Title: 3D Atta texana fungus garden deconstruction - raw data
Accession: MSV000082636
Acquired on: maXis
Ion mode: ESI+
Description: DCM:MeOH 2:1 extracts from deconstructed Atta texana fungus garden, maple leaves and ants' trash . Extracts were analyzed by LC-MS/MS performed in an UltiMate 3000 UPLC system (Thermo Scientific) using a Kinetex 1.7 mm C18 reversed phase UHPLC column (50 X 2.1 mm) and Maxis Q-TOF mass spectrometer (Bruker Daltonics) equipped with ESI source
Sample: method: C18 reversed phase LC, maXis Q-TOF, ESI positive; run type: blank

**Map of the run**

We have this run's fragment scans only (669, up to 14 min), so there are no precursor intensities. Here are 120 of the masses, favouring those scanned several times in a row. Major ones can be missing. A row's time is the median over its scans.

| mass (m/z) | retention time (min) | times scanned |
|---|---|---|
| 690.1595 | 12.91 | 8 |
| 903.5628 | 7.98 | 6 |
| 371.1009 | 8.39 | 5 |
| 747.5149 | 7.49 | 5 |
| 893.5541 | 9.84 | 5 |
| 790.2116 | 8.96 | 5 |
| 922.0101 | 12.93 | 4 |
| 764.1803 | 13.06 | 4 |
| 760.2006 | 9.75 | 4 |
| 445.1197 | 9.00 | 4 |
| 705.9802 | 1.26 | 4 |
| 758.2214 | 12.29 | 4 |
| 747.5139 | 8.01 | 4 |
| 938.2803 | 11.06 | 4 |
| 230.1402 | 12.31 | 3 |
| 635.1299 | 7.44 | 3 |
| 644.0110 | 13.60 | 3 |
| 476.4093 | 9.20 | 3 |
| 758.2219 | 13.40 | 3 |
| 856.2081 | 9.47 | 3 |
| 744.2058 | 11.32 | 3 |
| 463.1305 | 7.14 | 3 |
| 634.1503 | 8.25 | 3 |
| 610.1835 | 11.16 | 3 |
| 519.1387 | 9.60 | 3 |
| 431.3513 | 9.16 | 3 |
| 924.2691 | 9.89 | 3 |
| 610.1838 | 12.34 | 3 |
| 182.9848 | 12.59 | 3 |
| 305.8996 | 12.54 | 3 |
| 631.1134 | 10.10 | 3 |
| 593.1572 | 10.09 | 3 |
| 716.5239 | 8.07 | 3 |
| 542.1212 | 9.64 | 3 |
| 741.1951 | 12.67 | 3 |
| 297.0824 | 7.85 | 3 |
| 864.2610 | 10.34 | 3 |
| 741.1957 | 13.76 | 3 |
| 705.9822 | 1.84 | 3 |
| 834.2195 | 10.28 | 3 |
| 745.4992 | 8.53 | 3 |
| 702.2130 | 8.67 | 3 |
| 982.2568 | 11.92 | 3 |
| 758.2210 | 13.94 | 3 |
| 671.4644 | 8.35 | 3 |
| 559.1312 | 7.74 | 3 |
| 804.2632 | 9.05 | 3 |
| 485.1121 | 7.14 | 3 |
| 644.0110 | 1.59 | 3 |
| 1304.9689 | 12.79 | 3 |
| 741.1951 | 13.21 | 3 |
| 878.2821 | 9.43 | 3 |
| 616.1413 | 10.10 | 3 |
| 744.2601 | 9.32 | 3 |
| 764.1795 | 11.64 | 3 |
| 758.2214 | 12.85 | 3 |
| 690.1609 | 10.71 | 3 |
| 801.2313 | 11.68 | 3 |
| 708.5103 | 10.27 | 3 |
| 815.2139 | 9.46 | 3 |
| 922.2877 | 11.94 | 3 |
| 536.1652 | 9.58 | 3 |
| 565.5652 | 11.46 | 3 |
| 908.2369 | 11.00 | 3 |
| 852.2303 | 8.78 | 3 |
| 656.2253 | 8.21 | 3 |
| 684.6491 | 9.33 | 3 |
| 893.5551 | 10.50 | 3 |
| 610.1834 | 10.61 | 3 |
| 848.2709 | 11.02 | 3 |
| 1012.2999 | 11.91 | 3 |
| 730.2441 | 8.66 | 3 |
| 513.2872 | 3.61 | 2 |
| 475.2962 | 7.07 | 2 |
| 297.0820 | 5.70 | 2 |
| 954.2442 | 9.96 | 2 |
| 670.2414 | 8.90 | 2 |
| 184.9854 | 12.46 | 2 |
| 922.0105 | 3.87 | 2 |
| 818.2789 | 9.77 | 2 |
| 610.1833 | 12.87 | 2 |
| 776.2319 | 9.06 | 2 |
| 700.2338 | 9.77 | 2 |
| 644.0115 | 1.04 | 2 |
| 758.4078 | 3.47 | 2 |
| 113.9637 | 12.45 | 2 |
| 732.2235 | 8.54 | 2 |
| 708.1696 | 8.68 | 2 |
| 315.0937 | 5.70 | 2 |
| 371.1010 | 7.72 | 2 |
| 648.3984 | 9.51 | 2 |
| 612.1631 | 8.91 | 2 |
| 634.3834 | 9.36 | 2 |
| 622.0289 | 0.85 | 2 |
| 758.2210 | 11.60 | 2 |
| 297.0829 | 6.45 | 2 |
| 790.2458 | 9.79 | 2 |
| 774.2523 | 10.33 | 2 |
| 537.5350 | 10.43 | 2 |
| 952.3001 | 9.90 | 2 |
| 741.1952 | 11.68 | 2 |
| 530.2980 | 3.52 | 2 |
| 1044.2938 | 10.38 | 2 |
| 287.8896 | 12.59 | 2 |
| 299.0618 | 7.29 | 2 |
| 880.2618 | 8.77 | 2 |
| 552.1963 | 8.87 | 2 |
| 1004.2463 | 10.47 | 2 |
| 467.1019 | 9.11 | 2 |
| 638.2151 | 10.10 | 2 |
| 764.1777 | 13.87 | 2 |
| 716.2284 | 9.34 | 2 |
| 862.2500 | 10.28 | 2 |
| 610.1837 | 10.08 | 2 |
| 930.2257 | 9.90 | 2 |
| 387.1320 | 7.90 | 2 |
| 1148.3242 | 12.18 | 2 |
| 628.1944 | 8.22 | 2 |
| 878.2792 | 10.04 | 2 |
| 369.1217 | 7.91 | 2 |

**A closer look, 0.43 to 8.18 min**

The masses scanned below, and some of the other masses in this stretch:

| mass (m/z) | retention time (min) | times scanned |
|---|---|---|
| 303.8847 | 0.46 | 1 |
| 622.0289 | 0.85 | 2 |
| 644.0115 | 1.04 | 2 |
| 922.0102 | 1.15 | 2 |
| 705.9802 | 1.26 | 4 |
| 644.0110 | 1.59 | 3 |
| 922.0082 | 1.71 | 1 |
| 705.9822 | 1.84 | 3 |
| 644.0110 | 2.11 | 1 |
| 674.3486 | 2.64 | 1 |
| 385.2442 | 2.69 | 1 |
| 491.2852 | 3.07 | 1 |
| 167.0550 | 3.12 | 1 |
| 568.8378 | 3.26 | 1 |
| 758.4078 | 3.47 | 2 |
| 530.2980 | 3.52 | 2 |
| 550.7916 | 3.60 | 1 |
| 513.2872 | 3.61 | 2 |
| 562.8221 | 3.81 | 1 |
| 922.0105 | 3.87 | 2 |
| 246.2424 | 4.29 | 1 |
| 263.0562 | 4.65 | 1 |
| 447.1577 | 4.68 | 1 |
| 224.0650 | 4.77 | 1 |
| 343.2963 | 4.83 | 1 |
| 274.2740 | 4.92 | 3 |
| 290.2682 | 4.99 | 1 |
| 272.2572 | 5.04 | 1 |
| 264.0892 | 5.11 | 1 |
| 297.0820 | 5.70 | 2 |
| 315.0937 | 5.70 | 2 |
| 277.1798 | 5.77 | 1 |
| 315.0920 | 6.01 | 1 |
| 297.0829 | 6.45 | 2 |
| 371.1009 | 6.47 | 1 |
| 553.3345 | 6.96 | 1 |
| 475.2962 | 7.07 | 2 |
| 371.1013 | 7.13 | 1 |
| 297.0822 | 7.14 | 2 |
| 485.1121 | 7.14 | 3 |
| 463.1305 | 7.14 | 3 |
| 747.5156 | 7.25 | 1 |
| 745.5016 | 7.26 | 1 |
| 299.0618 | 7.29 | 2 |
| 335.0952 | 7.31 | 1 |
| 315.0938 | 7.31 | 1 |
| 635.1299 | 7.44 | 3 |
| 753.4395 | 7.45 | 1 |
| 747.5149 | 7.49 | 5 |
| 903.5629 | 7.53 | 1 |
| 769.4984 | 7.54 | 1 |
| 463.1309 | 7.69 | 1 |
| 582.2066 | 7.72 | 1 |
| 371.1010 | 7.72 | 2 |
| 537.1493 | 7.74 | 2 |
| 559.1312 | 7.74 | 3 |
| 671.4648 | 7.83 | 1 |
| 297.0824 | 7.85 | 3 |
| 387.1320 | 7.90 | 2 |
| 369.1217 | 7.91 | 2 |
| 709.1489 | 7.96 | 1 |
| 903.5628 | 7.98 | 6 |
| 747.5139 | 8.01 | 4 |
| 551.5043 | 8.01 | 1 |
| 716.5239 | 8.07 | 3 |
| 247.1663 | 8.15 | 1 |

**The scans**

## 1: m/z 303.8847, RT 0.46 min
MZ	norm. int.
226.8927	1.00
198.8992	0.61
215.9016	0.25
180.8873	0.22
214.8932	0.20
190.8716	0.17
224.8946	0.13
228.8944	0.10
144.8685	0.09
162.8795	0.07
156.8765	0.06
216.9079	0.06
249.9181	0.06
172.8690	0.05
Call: Reads as inorganic or metal-containing ion. Confidence 0.80.

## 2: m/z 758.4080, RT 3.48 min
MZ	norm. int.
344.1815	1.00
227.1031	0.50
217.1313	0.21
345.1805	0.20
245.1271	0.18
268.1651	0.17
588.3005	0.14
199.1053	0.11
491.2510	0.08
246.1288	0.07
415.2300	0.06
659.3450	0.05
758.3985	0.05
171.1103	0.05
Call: Likely formula C37H55N7O10 ([M+H]+, ion C37H56N7O10+). Confidence 0.84.
Ranked candidates for C37H55N7O10 [M+H]+:
- CC(NC(=O)C(N)C(C)C)C(=O)N1CCCC1C(=O)NC(Cc1ccccc1)C(=O)N1CCCC1C(=O)NC(CCC(=O)O)C(=O)NC(C(=O)O)C(C)C (in silico) (22%)
- none of these (78%)
Assigned peaks:
- 268.1651 = C13H22N3O3+
- 199.1053 = C7H13N5O2+•

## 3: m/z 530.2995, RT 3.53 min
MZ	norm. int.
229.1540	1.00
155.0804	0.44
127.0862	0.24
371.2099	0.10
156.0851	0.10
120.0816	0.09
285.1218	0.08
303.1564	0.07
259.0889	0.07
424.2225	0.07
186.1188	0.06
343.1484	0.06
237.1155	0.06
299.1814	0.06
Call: Likely formula C27H39N5O6 ([M+H]+, ion C27H40N5O6+). This scan alone may not settle the call. Confidence 0.77.
Ranked candidates for C27H39N5O6 [M+H]+:
- CCC(C)C(NC(=O)C1CCCN1C(=O)C(Cc1ccccc1)NC(=O)C1CCCN1C(=O)CN)C(=O)O (17%)
- CC(C)CC(NC(=O)C1CCCN1C(=O)C(Cc1ccccc1)NC(=O)C1CCCN1C(=O)CN)C(=O)O (7%)
- none of these (76%)
Assigned peaks:
- 424.2225 = C24H30N3O4+
- 371.2099 = C25H27N2O+
- 229.1540 = C11H21N2O3+
- 127.0862 = C6H11N2O+
- 120.0816 = C8H10N+

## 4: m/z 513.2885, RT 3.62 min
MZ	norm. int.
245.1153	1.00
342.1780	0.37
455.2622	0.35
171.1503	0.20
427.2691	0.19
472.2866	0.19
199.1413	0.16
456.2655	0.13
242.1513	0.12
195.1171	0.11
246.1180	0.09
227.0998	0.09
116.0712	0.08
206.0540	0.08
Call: By mass alone: 116.0712 C5H10NO2+.

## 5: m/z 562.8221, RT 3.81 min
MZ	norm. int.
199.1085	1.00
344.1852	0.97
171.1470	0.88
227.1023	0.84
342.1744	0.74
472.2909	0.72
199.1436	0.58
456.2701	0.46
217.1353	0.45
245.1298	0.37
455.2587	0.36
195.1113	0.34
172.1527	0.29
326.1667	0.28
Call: Not annotated.

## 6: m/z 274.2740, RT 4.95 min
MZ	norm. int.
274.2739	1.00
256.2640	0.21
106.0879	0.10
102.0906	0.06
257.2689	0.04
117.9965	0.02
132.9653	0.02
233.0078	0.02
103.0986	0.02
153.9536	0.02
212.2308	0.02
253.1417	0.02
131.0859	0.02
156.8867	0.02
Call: Ion formula C16H36NO2+; adduct and structure open. This scan alone may not settle the call. Confidence 0.96.
Assigned peaks:
- 274.2739 = precursor
- 256.2640 = C16H34NO+ (loss of H2O)
- 102.0906 = C5H12NO+

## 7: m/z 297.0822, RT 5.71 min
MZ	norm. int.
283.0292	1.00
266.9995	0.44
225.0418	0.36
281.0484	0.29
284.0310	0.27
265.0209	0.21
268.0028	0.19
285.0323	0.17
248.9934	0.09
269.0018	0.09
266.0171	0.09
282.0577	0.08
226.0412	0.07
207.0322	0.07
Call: Reads as siloxane background ion. This scan alone may not settle the call. Confidence 0.93.

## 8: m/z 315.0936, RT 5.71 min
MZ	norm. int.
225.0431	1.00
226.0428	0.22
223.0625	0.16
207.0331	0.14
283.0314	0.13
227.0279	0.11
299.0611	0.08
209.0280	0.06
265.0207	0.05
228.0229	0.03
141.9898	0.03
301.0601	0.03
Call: Reads as siloxane background ion. Confidence 0.95.

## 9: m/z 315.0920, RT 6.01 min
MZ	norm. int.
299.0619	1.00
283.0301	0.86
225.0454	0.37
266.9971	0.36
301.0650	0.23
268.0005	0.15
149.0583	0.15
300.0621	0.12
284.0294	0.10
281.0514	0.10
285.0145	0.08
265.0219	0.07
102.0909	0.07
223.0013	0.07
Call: Reads as siloxane background ion. Confidence 0.95.

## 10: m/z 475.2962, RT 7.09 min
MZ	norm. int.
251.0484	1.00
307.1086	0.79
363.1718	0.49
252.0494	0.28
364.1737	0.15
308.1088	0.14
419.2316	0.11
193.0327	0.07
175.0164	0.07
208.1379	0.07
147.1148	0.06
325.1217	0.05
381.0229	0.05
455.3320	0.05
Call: Likely formula C28H43O4P ([M+H]+, ion C28H44O4P+).

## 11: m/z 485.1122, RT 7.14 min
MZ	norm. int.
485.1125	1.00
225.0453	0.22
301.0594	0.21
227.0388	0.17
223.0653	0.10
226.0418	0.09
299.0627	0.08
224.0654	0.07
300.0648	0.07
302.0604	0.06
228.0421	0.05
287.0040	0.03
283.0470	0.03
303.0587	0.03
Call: Reads as siloxane background ion. Confidence 0.90.

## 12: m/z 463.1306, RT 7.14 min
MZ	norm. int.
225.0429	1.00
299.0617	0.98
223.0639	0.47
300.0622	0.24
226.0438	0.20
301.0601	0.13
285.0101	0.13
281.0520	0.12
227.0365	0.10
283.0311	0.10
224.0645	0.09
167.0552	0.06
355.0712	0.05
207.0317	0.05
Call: Unknown.

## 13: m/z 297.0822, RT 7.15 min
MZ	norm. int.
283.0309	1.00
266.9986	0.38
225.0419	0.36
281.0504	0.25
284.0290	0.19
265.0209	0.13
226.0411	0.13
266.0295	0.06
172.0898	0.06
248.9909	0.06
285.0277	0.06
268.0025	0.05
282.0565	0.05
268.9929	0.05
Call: Reads as metal adduct ion. This scan alone may not settle the call. Confidence 0.75.

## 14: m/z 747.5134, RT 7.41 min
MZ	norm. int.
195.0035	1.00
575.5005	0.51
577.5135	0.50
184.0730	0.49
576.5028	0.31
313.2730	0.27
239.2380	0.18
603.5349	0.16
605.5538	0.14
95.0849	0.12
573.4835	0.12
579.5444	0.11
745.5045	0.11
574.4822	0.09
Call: By mass alone: 95.0849 C7H11+. Ranked ion formulas (unconfirmed): C42H71N2O9+ 0.14.

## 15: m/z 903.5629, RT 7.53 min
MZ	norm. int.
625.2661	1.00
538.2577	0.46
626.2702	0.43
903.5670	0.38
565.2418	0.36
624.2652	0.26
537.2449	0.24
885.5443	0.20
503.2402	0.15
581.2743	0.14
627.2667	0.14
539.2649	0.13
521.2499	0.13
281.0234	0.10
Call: Likely formula C55H74N4O7 ([M+H]+, ion C55H75N4O7+). Confidence 0.73. Likely class: Tetrapyrroles and derivatives. This scan alone may not settle the call.
Ranked candidates for C55H74N4O7 [M+H]+:
- C=Cc1c(C)c2cc3nc(c4c5nc(cc6[nH]c(cc1[nH]2)c(C)c6CC)C(C)=C5C(=O)OC4(O)C(=O)OC)C(CCC(=O)OCC=C(C)CCCC(C)CCCC(C)CCCC(C)C)C3C (38%)
- none of these (62%)
Assigned peaks:
- 903.5670 = precursor
- 625.2661 = C35H37N4O7+
- 581.2743 = C34H37N4O5+
- 565.2418 = C33H33N4O5+
- 539.2649 = C32H35N4O4+
- 538.2577 = C34H36NO5+
- 537.2449 = C29H35N3O7+•
- 521.2499 = C29H35N3O6+•

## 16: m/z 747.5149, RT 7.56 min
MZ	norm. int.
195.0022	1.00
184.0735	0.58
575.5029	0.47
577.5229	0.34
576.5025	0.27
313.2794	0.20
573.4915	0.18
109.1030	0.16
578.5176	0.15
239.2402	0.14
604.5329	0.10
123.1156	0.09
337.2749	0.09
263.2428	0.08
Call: Not annotated.

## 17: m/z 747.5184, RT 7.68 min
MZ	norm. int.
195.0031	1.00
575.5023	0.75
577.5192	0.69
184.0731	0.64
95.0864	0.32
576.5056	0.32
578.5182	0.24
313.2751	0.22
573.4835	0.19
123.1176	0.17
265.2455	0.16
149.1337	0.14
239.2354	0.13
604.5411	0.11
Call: By mass alone: 123.1176 C9H15+.

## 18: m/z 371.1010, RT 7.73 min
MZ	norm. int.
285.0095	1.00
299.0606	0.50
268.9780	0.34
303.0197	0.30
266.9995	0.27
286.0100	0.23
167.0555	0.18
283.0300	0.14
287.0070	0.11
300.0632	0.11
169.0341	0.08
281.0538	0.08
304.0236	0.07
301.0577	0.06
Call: Reads as siloxane background ion. Confidence 0.95.

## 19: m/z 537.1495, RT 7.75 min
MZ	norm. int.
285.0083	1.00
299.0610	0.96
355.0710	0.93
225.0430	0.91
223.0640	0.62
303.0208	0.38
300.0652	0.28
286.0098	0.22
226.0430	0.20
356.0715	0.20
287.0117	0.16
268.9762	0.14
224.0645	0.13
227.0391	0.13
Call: Reads as siloxane background ion. Confidence 0.95.

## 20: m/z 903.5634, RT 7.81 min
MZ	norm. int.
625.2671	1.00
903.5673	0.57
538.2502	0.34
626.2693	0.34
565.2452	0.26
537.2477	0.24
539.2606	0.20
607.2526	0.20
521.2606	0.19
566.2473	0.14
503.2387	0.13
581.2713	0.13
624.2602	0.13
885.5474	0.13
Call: Ion formula probably C55H75N4O7+. This scan alone may not settle the call. Confidence 0.79.
Ranked candidates for C55H74N4O7 [M+H]+:
- C=Cc1c(C)c2cc3nc(c4c5nc(cc6[nH]c(cc1[nH]2)c(C)c6CC)C(C)=C5C(=O)OC4(O)C(=O)OC)C(CCC(=O)OCC=C(C)CCCC(C)CCCC(C)CCCC(C)C)C3C (10%)
- C=Cc1c(C)c2cc3nc(c4c5nc(cc6[nH]c(cc1[nH]2)c(C)c6CC)C(C)=C5C1(O)OOC41C(=O)OC)C(CCC(=O)OCC=C(C)CCCC(C)CCCC(C)CCCC(C)C)C3C (5%)
- none of these (85%)
Assigned peaks:
- 903.5673 = precursor
- 885.5474 = C55H73N4O6+ (loss of H2O)
- 625.2671 = C35H37N4O7+
- 624.2602 = C35H36N4O7+•
- 607.2526 = C35H35N4O6+
- 565.2452 = C33H33N4O5+
- 539.2606 = C29H37N3O7+•
- 538.2502 = C38H34O3+•
- 537.2477 = C32H33N4O4+
- 503.2387 = C29H33N3O5+•

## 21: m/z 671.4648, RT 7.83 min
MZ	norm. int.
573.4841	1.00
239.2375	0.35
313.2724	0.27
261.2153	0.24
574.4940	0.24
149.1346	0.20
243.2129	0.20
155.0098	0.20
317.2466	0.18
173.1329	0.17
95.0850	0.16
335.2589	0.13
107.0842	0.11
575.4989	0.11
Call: By mass alone: 173.1329 C13H17+, 95.0850 C7H11+.

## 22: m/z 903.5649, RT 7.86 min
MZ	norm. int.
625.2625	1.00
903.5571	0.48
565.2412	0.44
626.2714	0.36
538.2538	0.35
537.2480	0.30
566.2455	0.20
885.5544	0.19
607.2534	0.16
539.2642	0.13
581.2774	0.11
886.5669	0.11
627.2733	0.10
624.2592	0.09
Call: Ion formula probably C55H75N4O7+. This scan alone may not settle the call. Confidence 0.79.
Ranked candidates for C55H74N4O7 [M+H]+:
- C=Cc1c(C)c2cc3nc(c4c5nc(cc6[nH]c(cc1[nH]2)c(C)c6CC)C(C)=C5C(=O)OC4(O)C(=O)OC)C(CCC(=O)OCC=C(C)CCCC(C)CCCC(C)CCCC(C)C)C3C (10%)
- C=Cc1c(C)c2cc3nc(c4c5nc(cc6[nH]c(cc1[nH]2)c(C)c6CC)C(C)=C5C1(O)OOC41C(=O)OC)C(CCC(=O)OCC=C(C)CCCC(C)CCCC(C)CCCC(C)C)C3C (5%)
- none of these (85%)
Assigned peaks:
- 903.5571 = precursor
- 885.5544 = C55H73N4O6+ (loss of H2O)
- 626.2714 = C35H38N4O7+•
- 625.2625 = C35H37N4O7+
- 607.2534 = C35H35N4O6+
- 581.2774 = C34H37N4O5+
- 565.2412 = C33H33N4O5+
- 539.2642 = C32H35N4O4+
- 538.2538 = C29H36N3O7+
- 537.2480 = C32H33N4O4+

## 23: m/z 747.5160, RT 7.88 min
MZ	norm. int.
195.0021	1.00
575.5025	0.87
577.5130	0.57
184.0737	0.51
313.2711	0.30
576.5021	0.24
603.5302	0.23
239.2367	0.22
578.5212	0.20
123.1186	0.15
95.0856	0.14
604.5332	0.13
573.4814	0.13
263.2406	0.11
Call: By mass alone: 95.0856 C7H11+.

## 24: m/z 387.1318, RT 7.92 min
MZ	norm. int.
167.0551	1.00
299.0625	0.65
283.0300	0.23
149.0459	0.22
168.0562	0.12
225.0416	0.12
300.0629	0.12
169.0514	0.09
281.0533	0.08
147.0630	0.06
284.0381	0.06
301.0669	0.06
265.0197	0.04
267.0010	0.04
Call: Reads as siloxane background ion. Confidence 0.95.

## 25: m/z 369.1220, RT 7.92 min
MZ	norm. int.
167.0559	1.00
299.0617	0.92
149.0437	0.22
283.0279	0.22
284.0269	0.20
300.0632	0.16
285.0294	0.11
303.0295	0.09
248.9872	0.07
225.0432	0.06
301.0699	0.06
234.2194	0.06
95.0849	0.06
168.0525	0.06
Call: Reads as siloxane background ion. Confidence 0.95.

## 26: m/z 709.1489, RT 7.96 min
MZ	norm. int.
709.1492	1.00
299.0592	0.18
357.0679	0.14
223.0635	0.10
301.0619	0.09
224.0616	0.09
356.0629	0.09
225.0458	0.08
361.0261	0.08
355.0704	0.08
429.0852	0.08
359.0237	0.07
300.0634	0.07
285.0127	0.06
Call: Not annotated.

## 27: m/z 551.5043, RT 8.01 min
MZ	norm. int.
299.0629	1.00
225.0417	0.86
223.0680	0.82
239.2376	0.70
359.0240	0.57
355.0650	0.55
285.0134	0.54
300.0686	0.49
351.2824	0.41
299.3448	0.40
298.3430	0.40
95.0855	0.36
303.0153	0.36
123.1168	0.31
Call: Ion formula probably C35H67O4+. This scan alone may not settle the call.

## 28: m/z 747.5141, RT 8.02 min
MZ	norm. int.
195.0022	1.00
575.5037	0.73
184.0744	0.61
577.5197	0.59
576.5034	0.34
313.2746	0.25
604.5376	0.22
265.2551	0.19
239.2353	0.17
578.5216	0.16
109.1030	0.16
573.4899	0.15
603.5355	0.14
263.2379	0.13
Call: Unassigned.

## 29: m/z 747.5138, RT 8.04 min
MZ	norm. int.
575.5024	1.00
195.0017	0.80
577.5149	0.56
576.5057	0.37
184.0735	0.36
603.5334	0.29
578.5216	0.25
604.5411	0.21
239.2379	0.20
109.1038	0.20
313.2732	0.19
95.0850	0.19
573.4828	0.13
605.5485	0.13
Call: By mass alone: 95.0850 C7H11+.

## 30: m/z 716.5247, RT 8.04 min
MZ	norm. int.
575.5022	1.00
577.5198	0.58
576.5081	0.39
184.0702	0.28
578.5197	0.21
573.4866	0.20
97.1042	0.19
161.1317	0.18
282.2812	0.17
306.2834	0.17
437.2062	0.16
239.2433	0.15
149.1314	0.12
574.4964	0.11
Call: Ion formula probably C39H75NO8P+. Confidence 0.60.
Assigned peaks:
- 577.5198 = C37H69O4+
- 575.5022 = C37H67O4+
- 574.4964 = C33H69NO4P+
- 573.4866 = C37H65O4+
- 161.1317 = C12H17+
- 149.1314 = C11H17+

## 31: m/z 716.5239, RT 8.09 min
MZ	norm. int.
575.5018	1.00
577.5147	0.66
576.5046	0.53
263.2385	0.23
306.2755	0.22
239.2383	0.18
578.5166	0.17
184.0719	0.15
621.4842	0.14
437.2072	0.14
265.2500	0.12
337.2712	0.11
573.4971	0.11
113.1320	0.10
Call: Ion formula C39H75NO8P+; adduct and structure open. This scan alone may not settle the call.

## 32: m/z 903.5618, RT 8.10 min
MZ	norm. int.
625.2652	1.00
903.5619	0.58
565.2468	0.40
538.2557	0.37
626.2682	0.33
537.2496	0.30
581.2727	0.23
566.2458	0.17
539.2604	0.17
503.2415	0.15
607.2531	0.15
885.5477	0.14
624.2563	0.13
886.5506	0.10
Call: Ion formula probably C55H75N4O7+. This ion alone may not settle the call. Confidence 0.66.
Assigned peaks:
- 903.5619 = precursor
- 885.5477 = C55H73N4O6+ (loss of H2O)
- 625.2652 = C35H37N4O7+
- 624.2563 = C35H36N4O7+•
- 607.2531 = C35H35N4O6+
- 581.2727 = C34H37N4O5+
- 565.2468 = C33H33N4O5+
- 537.2496 = C32H33N4O4+

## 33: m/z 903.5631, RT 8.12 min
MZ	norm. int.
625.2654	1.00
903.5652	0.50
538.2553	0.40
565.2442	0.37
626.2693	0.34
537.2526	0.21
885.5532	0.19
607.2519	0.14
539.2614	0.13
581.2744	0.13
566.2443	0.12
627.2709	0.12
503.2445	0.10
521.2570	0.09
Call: Ion formula probably C55H75N4O7+. This ion alone may not settle the call. Confidence 0.51.
Assigned peaks:
- 903.5652 = precursor
- 885.5532 = C55H73N4O6+ (loss of H2O)
- 625.2654 = C35H37N4O7+
- 607.2519 = C35H35N4O6+
- 581.2744 = C34H37N4O5+
- 565.2442 = C33H33N4O5+
- 538.2553 = C29H36N3O7+
- 537.2526 = C34H35NO5+•
- 521.2570 = C32H33N4O3+

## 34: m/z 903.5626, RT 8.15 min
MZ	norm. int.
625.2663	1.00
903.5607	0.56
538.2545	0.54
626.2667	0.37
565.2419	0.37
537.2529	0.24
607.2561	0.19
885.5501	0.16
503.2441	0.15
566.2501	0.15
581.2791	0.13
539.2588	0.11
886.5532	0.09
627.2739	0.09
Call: Likely formula C55H74N4O7 ([M+H]+, ion C55H75N4O7+). This scan alone may not settle the call. Confidence 0.74.
Assigned peaks:
- 903.5607 = precursor
- 885.5501 = C55H73N4O6+ (loss of H2O)
- 625.2663 = C35H37N4O7+
- 607.2561 = C35H35N4O6+
- 581.2791 = C36H39NO6+•
- 566.2501 = C33H34N4O5+•
- 565.2419 = C33H33N4O5+
- 538.2545 = C29H36N3O7+
- 537.2529 = C34H35NO5+•

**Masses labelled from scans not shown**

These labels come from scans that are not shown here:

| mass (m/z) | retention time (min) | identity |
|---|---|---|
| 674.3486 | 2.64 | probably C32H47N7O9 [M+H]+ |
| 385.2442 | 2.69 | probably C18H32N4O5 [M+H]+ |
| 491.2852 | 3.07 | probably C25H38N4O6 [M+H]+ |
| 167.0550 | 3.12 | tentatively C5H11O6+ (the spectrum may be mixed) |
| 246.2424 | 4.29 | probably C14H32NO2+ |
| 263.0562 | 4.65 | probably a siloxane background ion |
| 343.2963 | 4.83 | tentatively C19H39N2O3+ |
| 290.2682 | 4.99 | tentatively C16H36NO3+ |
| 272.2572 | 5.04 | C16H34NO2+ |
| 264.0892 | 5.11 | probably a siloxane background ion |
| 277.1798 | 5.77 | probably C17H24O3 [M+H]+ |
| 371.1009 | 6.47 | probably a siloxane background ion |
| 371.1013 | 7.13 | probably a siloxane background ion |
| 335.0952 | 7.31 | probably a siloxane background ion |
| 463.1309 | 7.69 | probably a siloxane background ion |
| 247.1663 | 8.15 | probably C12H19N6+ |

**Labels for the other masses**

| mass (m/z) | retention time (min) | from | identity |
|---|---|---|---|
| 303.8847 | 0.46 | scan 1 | probably an inorganic or metal-containing ion |
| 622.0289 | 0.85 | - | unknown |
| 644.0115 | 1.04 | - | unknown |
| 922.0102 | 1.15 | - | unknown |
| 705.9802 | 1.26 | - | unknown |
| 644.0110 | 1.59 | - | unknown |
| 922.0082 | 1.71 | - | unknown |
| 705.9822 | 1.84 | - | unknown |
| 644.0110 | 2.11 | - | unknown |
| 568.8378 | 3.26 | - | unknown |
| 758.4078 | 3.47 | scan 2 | probably C37H55N7O10 [M+H]+ |
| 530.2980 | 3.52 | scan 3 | probably C27H39N5O6 [M+H]+ |
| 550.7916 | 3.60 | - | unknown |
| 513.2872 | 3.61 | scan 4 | unknown |
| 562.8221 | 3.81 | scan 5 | unknown |
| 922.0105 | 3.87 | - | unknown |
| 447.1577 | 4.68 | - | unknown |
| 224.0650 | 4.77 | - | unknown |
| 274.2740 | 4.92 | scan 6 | probably C16H36NO2+ |
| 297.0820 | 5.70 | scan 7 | probably a siloxane background ion |
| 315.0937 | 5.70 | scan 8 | probably a siloxane background ion |
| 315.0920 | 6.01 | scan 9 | probably a siloxane background ion |
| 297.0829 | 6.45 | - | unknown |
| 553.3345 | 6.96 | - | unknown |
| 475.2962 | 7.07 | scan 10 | probably C28H43O4P [M+H]+ |
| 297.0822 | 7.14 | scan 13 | probably a metal adduct ion |
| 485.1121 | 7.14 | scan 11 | probably a siloxane background ion |
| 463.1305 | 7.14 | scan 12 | unknown |
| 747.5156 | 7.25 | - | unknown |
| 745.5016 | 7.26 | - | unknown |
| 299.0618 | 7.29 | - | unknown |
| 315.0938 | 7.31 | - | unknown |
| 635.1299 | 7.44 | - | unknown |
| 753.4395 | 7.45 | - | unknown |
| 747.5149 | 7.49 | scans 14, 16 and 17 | unknown |
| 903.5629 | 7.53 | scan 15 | probably C55H74N4O7 [M+H]+ |
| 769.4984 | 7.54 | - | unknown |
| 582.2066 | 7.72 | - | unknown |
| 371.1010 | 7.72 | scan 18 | probably a siloxane background ion |
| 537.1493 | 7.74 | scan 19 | probably a siloxane background ion |
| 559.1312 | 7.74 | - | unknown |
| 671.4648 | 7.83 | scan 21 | unknown |
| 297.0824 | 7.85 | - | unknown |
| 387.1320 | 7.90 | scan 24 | probably a siloxane background ion |
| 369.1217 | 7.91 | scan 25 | probably a siloxane background ion |
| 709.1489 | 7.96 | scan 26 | unknown |
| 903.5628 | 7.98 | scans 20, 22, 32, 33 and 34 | probably C55H74N4O7 [M+H]+ |
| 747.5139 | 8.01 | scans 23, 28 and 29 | unknown |
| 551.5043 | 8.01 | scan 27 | tentatively C35H67O4+ |
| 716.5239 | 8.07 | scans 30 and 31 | tentatively C39H75NO8P+ |